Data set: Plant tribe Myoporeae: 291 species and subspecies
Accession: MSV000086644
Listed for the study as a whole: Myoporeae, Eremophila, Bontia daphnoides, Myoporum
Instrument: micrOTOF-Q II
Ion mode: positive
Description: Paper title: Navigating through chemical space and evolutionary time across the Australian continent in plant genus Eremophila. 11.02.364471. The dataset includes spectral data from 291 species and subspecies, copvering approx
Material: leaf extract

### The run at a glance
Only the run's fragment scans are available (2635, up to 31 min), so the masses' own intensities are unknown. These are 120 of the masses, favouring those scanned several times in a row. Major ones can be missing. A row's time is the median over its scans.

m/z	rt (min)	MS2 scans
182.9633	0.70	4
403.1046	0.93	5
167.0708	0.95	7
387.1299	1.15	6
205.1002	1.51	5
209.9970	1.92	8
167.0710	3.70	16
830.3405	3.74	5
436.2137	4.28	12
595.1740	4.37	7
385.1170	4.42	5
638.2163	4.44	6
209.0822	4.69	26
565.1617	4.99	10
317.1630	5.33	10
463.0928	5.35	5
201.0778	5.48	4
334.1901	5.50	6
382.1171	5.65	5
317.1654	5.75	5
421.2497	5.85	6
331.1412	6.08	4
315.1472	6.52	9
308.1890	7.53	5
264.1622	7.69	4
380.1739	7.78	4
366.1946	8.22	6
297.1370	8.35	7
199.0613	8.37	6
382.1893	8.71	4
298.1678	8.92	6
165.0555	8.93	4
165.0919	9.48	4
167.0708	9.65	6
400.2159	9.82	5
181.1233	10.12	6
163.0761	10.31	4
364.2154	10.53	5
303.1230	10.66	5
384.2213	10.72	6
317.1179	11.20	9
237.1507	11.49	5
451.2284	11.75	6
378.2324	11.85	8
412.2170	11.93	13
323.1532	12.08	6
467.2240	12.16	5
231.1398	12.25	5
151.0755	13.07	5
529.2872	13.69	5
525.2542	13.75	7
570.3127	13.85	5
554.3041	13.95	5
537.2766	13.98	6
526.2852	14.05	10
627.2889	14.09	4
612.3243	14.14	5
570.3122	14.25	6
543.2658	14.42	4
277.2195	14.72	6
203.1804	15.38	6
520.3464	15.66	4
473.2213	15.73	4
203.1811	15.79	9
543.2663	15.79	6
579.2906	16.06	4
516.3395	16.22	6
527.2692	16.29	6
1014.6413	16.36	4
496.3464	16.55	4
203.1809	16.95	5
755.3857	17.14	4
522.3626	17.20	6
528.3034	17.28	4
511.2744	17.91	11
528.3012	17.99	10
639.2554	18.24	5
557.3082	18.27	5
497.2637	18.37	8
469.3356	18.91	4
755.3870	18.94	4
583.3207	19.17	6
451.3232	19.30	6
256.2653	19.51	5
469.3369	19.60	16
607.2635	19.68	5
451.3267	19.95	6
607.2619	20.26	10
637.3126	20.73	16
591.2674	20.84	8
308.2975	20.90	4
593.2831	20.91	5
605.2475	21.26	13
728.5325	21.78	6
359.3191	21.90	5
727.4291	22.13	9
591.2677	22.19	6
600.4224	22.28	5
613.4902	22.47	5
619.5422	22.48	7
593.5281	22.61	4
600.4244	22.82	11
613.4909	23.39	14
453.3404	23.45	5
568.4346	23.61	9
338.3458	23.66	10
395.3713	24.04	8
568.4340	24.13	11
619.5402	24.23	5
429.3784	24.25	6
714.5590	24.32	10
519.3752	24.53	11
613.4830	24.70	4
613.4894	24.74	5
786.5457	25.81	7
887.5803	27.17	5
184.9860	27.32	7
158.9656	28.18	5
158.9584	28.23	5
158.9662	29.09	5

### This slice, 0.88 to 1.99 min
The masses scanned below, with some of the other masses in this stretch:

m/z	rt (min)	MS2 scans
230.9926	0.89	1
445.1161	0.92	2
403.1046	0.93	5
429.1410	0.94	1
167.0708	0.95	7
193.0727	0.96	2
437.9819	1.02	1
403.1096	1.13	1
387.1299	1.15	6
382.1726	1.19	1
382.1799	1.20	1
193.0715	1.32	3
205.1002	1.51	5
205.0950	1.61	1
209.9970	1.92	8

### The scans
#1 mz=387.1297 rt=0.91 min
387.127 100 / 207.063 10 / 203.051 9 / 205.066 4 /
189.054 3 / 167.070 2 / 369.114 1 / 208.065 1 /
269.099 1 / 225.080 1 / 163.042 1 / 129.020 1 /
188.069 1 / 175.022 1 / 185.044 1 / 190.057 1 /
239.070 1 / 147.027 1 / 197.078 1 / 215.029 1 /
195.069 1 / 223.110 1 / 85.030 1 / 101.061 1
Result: Formula C15H24O10, ion [M+Na]+. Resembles Harpagide (CC1(O)CC(O)C2(O)C=COC(OC3OC(CO)C(O)C(O)C3O)C12) but not peak for peak; possibly an isomer.
Fragment ions:
387.127 = precursor
369.114 = C15H22NaO9+ (loss of H2O)
207.063 = C9H12NaO4+
203.051 = C6H12NaO6+
189.054 = C11H9O3+
185.044 = C8H9O5+

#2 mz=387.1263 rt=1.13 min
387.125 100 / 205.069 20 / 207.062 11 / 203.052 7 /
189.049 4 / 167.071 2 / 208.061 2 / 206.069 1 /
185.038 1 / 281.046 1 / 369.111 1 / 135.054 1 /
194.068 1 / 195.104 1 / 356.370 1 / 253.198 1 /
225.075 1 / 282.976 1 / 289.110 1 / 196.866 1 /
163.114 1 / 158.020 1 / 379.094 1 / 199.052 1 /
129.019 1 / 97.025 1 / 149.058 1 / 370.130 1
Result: [M+Na]+ of C15H24O10; a weak lead is Harpagide, CC1(O)CC(O)C2(O)C=COC(OC3OC(CO)C(O)C(O)C3O)C12 or something close to it. Estimated probability 0.60. Class: Prenol lipids.
Fragment ions:
387.125 = precursor
369.111 = C15H22NaO9+ (loss of H2O)
281.046 = C7H14NaO10+
207.062 = C9H12NaO4+
203.052 = C6H12NaO6+
167.071 = C9H11O3+
Possible structures for C15H24O10 [M+Na]+ (probability):
15% Harpagide, CC1(O)CC(O)C2(O)C=COC(OC3OC(CO)C(O)C(O)C3O)C12
85% not listed

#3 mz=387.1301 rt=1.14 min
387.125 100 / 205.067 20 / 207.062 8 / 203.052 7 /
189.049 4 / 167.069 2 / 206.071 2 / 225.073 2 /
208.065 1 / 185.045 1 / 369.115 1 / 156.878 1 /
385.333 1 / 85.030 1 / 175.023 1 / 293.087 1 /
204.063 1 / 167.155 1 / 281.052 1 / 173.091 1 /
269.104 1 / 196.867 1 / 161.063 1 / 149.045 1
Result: [M+Na]+ of C15H24O10; a weak lead is Harpagide, CC1(O)CC(O)C2(O)C=COC(OC3OC(CO)C(O)C(O)C3O)C12 or something close to it. Estimated probability 0.60. Class: Prenol lipids.
Fragment ions:
387.125 = precursor
369.115 = C15H22NaO9+ (loss of H2O)
225.073 = C9H14NaO5+
207.062 = C9H12NaO4+
205.067 = C6H14NaO6+
203.052 = C6H12NaO6+
185.045 = C8H9O5+
167.069 = C9H11O3+
Possible structures for C15H24O10 [M+Na]+ (probability):
15% Harpagide, CC1(O)CC(O)C2(O)C=COC(OC3OC(CO)C(O)C(O)C3O)C12
85% not listed

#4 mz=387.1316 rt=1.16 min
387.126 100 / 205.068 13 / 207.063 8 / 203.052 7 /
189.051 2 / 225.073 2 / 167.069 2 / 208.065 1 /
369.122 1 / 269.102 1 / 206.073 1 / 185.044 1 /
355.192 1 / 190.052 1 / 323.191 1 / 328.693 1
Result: [M+Na]+ of C15H24O10; a weak lead is Harpagide, CC1(O)CC(O)C2(O)C=COC(OC3OC(CO)C(O)C(O)C3O)C12 or something close to it. Estimated probability 0.61. Class: Prenol lipids.
Fragment ions:
387.126 = precursor
269.102 = C13H17O6+
225.073 = C9H14NaO5+
207.063 = C9H12NaO4+
203.052 = C6H12NaO6+
189.051 = C9H10NaO3+
185.044 = C8H9O5+
167.069 = C9H11O3+
Possible structures for C15H24O10 [M+Na]+ (probability):
15% Harpagide, CC1(O)CC(O)C2(O)C=COC(OC3OC(CO)C(O)C(O)C3O)C12
85% not listed

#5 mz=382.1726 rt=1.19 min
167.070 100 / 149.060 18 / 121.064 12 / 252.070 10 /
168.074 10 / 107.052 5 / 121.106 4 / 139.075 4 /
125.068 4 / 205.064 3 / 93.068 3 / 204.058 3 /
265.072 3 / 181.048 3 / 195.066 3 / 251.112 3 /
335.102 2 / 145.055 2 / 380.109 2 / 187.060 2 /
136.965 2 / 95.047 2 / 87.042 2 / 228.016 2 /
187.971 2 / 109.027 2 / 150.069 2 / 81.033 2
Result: This mass peaks at the same time as that of scan 1, and together they fit one molecule, C15H24O10, as [M+Na]+ there and [M+NH4]+ here. So this ion is probably C15H28NO10+.
Fragment ions:
252.070 = C8H14NO8+
167.070 = C9H11O3+
149.060 = C9H9O2+
121.064 = C8H9O+
Possible structures for C15H24O10 [M+NH4]+ (probability):
15% Harpagide, CC1(O)CC(O)C2(O)C=COC(OC3OC(CO)C(O)C(O)C3O)C12
3% CC1(O)C(O)CC2(O)C=COC(OC3OC(CO)C(O)C(O)C3O)C21
82% not listed

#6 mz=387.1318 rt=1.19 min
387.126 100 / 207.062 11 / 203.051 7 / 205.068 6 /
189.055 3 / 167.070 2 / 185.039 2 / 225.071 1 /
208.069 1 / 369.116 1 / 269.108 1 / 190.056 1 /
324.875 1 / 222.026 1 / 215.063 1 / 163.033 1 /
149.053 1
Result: [M+Na]+ of C15H24O10; a weak lead is Harpagide, CC1(O)CC(O)C2(O)C=COC(OC3OC(CO)C(O)C(O)C3O)C12 or something close to it. Estimated probability 0.60.
Fragment ions:
387.126 = precursor
369.116 = C15H22NaO9+ (loss of H2O)
225.071 = C9H14NaO5+
207.062 = C9H12NaO4+
205.068 = C6H14NaO6+
203.051 = C6H12NaO6+
189.055 = C11H9O3+
167.070 = C9H11O3+
Possible structures for C15H24O10 [M+Na]+ (probability):
15% Harpagide, CC1(O)CC(O)C2(O)C=COC(OC3OC(CO)C(O)C(O)C3O)C12
85% not listed

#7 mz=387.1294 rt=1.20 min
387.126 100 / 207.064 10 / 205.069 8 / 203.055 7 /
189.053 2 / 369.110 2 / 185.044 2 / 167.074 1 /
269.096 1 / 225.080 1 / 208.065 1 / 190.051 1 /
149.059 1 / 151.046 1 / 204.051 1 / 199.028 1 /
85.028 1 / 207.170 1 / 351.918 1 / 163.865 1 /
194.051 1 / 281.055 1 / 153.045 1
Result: [M+Na]+ of C15H24O10; a weak lead is Harpagide, CC1(O)CC(O)C2(O)C=COC(OC3OC(CO)C(O)C(O)C3O)C12 or something close to it. Estimated probability 0.59.
Fragment ions:
387.126 = precursor
203.055 = C8H11O6+
185.044 = C8H9O5+
149.059 = C9H9O2+
85.028 = C4H5O2+
Possible structures for C15H24O10 [M+Na]+ (probability):
15% Harpagide, CC1(O)CC(O)C2(O)C=COC(OC3OC(CO)C(O)C(O)C3O)C12
85% not listed

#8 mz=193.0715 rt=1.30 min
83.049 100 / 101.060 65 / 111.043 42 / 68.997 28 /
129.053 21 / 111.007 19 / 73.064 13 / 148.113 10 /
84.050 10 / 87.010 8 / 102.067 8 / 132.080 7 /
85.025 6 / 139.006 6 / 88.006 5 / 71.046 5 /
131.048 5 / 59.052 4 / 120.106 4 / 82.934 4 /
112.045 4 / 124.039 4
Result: C7H13O6+; most likely C7H12O6 as [M+H]+. No structure assigned. Estimated probability 0.98.
Fragment ions:
129.053 = C6H9O3+ (loss of CH2O2 + H2O)
111.043 = C6H7O2+
111.007 = C5H3O3+
101.060 = C5H9O2+ (loss of C2H4O4)
83.049 = C5H7O+
73.064 = C4H9O+
68.997 = C3HO2+

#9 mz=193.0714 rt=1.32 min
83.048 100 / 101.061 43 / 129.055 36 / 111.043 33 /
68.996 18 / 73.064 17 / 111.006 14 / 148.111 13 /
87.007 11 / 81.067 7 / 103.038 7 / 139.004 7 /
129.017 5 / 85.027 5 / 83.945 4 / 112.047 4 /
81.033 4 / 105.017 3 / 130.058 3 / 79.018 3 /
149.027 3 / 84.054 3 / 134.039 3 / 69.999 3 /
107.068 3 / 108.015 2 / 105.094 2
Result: C7H13O6+; most likely C7H12O6 as [M+H]+. No structure assigned. Estimated probability 0.97.
Fragment ions:
129.055 = C6H9O3+ (loss of CH2O2 + H2O)
129.017 = C5H5O4+
111.043 = C6H7O2+
111.006 = C5H3O3+
103.038 = C4H7O3+ (loss of C3H6O3)
101.061 = C5H9O2+ (loss of C2H4O4)
87.007 = C3H3O3+
85.027 = C4H5O2+
83.048 = C5H7O+
73.064 = C4H9O+
68.996 = C3HO2+

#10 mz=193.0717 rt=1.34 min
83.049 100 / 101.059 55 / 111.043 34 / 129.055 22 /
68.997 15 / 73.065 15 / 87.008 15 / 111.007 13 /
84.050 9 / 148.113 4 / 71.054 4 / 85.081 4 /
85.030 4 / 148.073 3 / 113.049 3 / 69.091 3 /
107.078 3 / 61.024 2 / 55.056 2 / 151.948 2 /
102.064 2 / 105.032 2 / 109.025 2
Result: C7H13O6+; most likely C7H12O6 as [M+H]+. No structure assigned. Estimated probability 0.98.
Fragment ions:
129.055 = C6H9O3+ (loss of CH2O2 + H2O)
111.043 = C6H7O2+
111.007 = C5H3O3+
101.059 = C5H9O2+ (loss of C2H4O4)
87.008 = C3H3O3+
83.049 = C5H7O+
73.065 = C4H9O+
68.997 = C3HO2+

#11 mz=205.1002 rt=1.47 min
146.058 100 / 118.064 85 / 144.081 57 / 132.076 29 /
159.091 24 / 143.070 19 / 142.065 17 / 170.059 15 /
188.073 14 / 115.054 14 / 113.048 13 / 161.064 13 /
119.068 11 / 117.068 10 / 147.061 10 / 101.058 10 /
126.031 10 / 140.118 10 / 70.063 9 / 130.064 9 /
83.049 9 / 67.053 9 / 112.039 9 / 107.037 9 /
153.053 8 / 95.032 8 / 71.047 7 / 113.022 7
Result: C11H13N2O2+; most likely C11H12N2O2 as [M+H]+. No structure assigned. Estimated probability 0.89.
Fragment ions:
170.059 = C11H8NO+ (loss of H2O + NH3)
159.091 = C10H11N2+ (loss of CH2O2)
146.058 = C9H8NO+ (loss of C2H5NO)
144.081 = C10H10N+ (loss of CH3NO2)
142.065 = C10H8N+ (loss of CH5NO2)
130.064 = C9H8N+ (loss of C2H5NO2)
118.064 = C8H8N+ (loss of C3H5NO2)
117.068 = C9H9+ (loss of C2H4N2O2)
115.054 = C9H7+ (loss of C2H6N2O2)
112.039 = C5H6NO2+ (loss of C6H7N)
101.058 = C5H9O2+
83.049 = C5H7O+
70.063 = C4H8N+
67.053 = C5H7+
Possible structures for C11H12N2O2 [M+H]+ (probability):
36% Tryptophan, NC(Cc1c[nH]c2ccccc12)C(=O)O
3% 2-amino-3-(1H-indol-4-yl)propanoic acid, NC(Cc1cccc2[nH]ccc12)C(=O)O
61% not listed

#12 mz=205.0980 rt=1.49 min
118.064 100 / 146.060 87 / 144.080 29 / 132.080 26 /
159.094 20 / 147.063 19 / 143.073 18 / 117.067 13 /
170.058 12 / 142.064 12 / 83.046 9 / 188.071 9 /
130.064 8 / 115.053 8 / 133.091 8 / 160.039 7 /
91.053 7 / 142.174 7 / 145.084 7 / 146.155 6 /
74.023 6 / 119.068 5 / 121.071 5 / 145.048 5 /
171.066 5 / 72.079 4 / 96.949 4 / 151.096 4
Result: C11H12N2O2, [M+H]+: Tryptophan or an isomer (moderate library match). c1cccc2c(CC(N)C(=O)O)c[nH]c12.
Fragment ions:
188.071 = C11H10NO2+ (loss of NH3)
146.060 = C9H8NO+ (loss of C2H5NO)
144.080 = C10H10N+ (loss of CH3NO2)
142.064 = C10H8N+ (loss of CH5NO2)
132.080 = C9H10N+ (loss of C2H3NO2)
130.064 = C9H8N+ (loss of C2H5NO2)
118.064 = C8H8N+ (loss of C3H5NO2)
115.053 = C9H7+ (loss of C2H6N2O2)
91.053 = C7H7+
74.023 = C2H4NO2+

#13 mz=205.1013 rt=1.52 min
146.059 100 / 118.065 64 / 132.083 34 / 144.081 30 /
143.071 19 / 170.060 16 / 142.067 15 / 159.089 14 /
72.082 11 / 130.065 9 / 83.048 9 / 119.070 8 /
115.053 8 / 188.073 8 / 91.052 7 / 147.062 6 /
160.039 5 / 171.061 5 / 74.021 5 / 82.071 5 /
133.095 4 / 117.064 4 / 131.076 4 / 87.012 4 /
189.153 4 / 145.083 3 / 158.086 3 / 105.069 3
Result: Low-mass fragments fit 72.082 C4H10N+.

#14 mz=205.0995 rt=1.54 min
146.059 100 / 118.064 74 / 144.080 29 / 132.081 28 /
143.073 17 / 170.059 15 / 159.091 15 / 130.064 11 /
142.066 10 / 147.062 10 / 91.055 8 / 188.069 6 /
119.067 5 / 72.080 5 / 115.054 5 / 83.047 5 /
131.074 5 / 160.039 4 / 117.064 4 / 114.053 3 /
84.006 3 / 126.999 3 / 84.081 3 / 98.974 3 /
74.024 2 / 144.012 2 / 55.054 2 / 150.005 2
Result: Composition C11H13N2O2+; not identified further. Estimated probability 1.00.
Fragment ions:
188.069 = C11H10NO2+ (loss of NH3)
170.059 = C11H8NO+ (loss of H2O + NH3)
160.039 = C9H6NO2+ (loss of C2H7N)
159.091 = C10H11N2+ (loss of CH2O2)
146.059 = C9H8NO+ (loss of C2H5NO)
144.080 = C10H10N+ (loss of CH3NO2)
142.066 = C10H8N+ (loss of CH5NO2)
132.081 = C9H10N+ (loss of C2H3NO2)
130.064 = C9H8N+ (loss of C2H5NO2)
118.064 = C8H8N+ (loss of C3H5NO2)
115.054 = C9H7+ (loss of C2H6N2O2)
91.055 = C7H7+
83.047 = C5H7O+

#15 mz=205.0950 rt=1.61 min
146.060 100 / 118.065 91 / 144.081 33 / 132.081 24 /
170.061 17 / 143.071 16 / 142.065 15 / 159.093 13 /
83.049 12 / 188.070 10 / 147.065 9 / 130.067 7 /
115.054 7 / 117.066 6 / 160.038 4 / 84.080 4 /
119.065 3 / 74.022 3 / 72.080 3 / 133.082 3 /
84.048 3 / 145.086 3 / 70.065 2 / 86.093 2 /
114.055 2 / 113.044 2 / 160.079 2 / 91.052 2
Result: Unknown.

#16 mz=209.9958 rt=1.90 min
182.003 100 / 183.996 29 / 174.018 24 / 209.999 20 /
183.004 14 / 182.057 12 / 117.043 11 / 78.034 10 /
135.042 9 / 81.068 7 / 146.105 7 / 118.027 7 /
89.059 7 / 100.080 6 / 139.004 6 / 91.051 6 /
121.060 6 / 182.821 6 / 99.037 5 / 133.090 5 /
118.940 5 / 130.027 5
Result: Neutral losses: HCl to 174.018. Low-mass fragments fit 78.034 C5H4N+.

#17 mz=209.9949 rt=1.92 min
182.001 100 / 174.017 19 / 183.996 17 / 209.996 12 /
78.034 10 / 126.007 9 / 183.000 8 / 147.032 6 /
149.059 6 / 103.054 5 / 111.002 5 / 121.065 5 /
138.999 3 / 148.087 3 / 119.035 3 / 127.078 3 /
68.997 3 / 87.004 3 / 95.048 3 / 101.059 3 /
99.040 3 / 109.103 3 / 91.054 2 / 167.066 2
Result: Neutral losses: HCl to 174.017. Ranked ion formulas (unconfirmed): C9H5ClNO3+, score 0.17.

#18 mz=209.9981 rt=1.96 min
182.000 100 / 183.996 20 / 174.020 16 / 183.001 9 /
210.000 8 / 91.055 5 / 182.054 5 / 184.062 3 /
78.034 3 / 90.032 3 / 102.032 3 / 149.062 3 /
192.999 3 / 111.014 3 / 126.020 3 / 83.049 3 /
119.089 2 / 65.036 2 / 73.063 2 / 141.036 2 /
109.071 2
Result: Neutral losses: HCl to 174.020.

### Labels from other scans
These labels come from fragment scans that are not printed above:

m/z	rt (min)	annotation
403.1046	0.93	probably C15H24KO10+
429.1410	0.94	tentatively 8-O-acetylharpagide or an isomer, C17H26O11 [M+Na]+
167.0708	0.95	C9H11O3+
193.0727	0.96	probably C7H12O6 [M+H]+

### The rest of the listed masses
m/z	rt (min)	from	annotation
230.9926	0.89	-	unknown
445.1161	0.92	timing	probably [M+K]+ of the molecule that gives 429.1410 (tentatively 8-O-acetylharpagide or an isomer)
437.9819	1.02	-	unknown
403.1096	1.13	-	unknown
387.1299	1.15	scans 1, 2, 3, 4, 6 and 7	tentatively Harpagide or an isomer, C15H24O10 [M+Na]+
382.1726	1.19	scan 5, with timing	probably [M+NH4]+ of the molecule that gives 387.1299 (tentatively Harpagide or an isomer)
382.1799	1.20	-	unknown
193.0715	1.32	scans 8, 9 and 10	probably C7H12O6 [M+H]+
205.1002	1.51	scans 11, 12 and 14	tentatively Tryptophan or an isomer, C11H12N2O2 [M+H]+
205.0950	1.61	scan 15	unknown
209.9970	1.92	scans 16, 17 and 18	unknown

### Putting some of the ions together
- At 0.94 min, 2 masses probably come from one molecule, tentatively 8-O-acetylharpagide or an isomer (C17H26O11): 429.1410 [M+Na]+ and 445.1161 [M+K]+.
- At 1.15 min, 2 masses probably come from one molecule, tentatively Harpagide or an isomer (C15H24O10): 387.1299 [M+Na]+ and 382.1726 [M+NH4]+.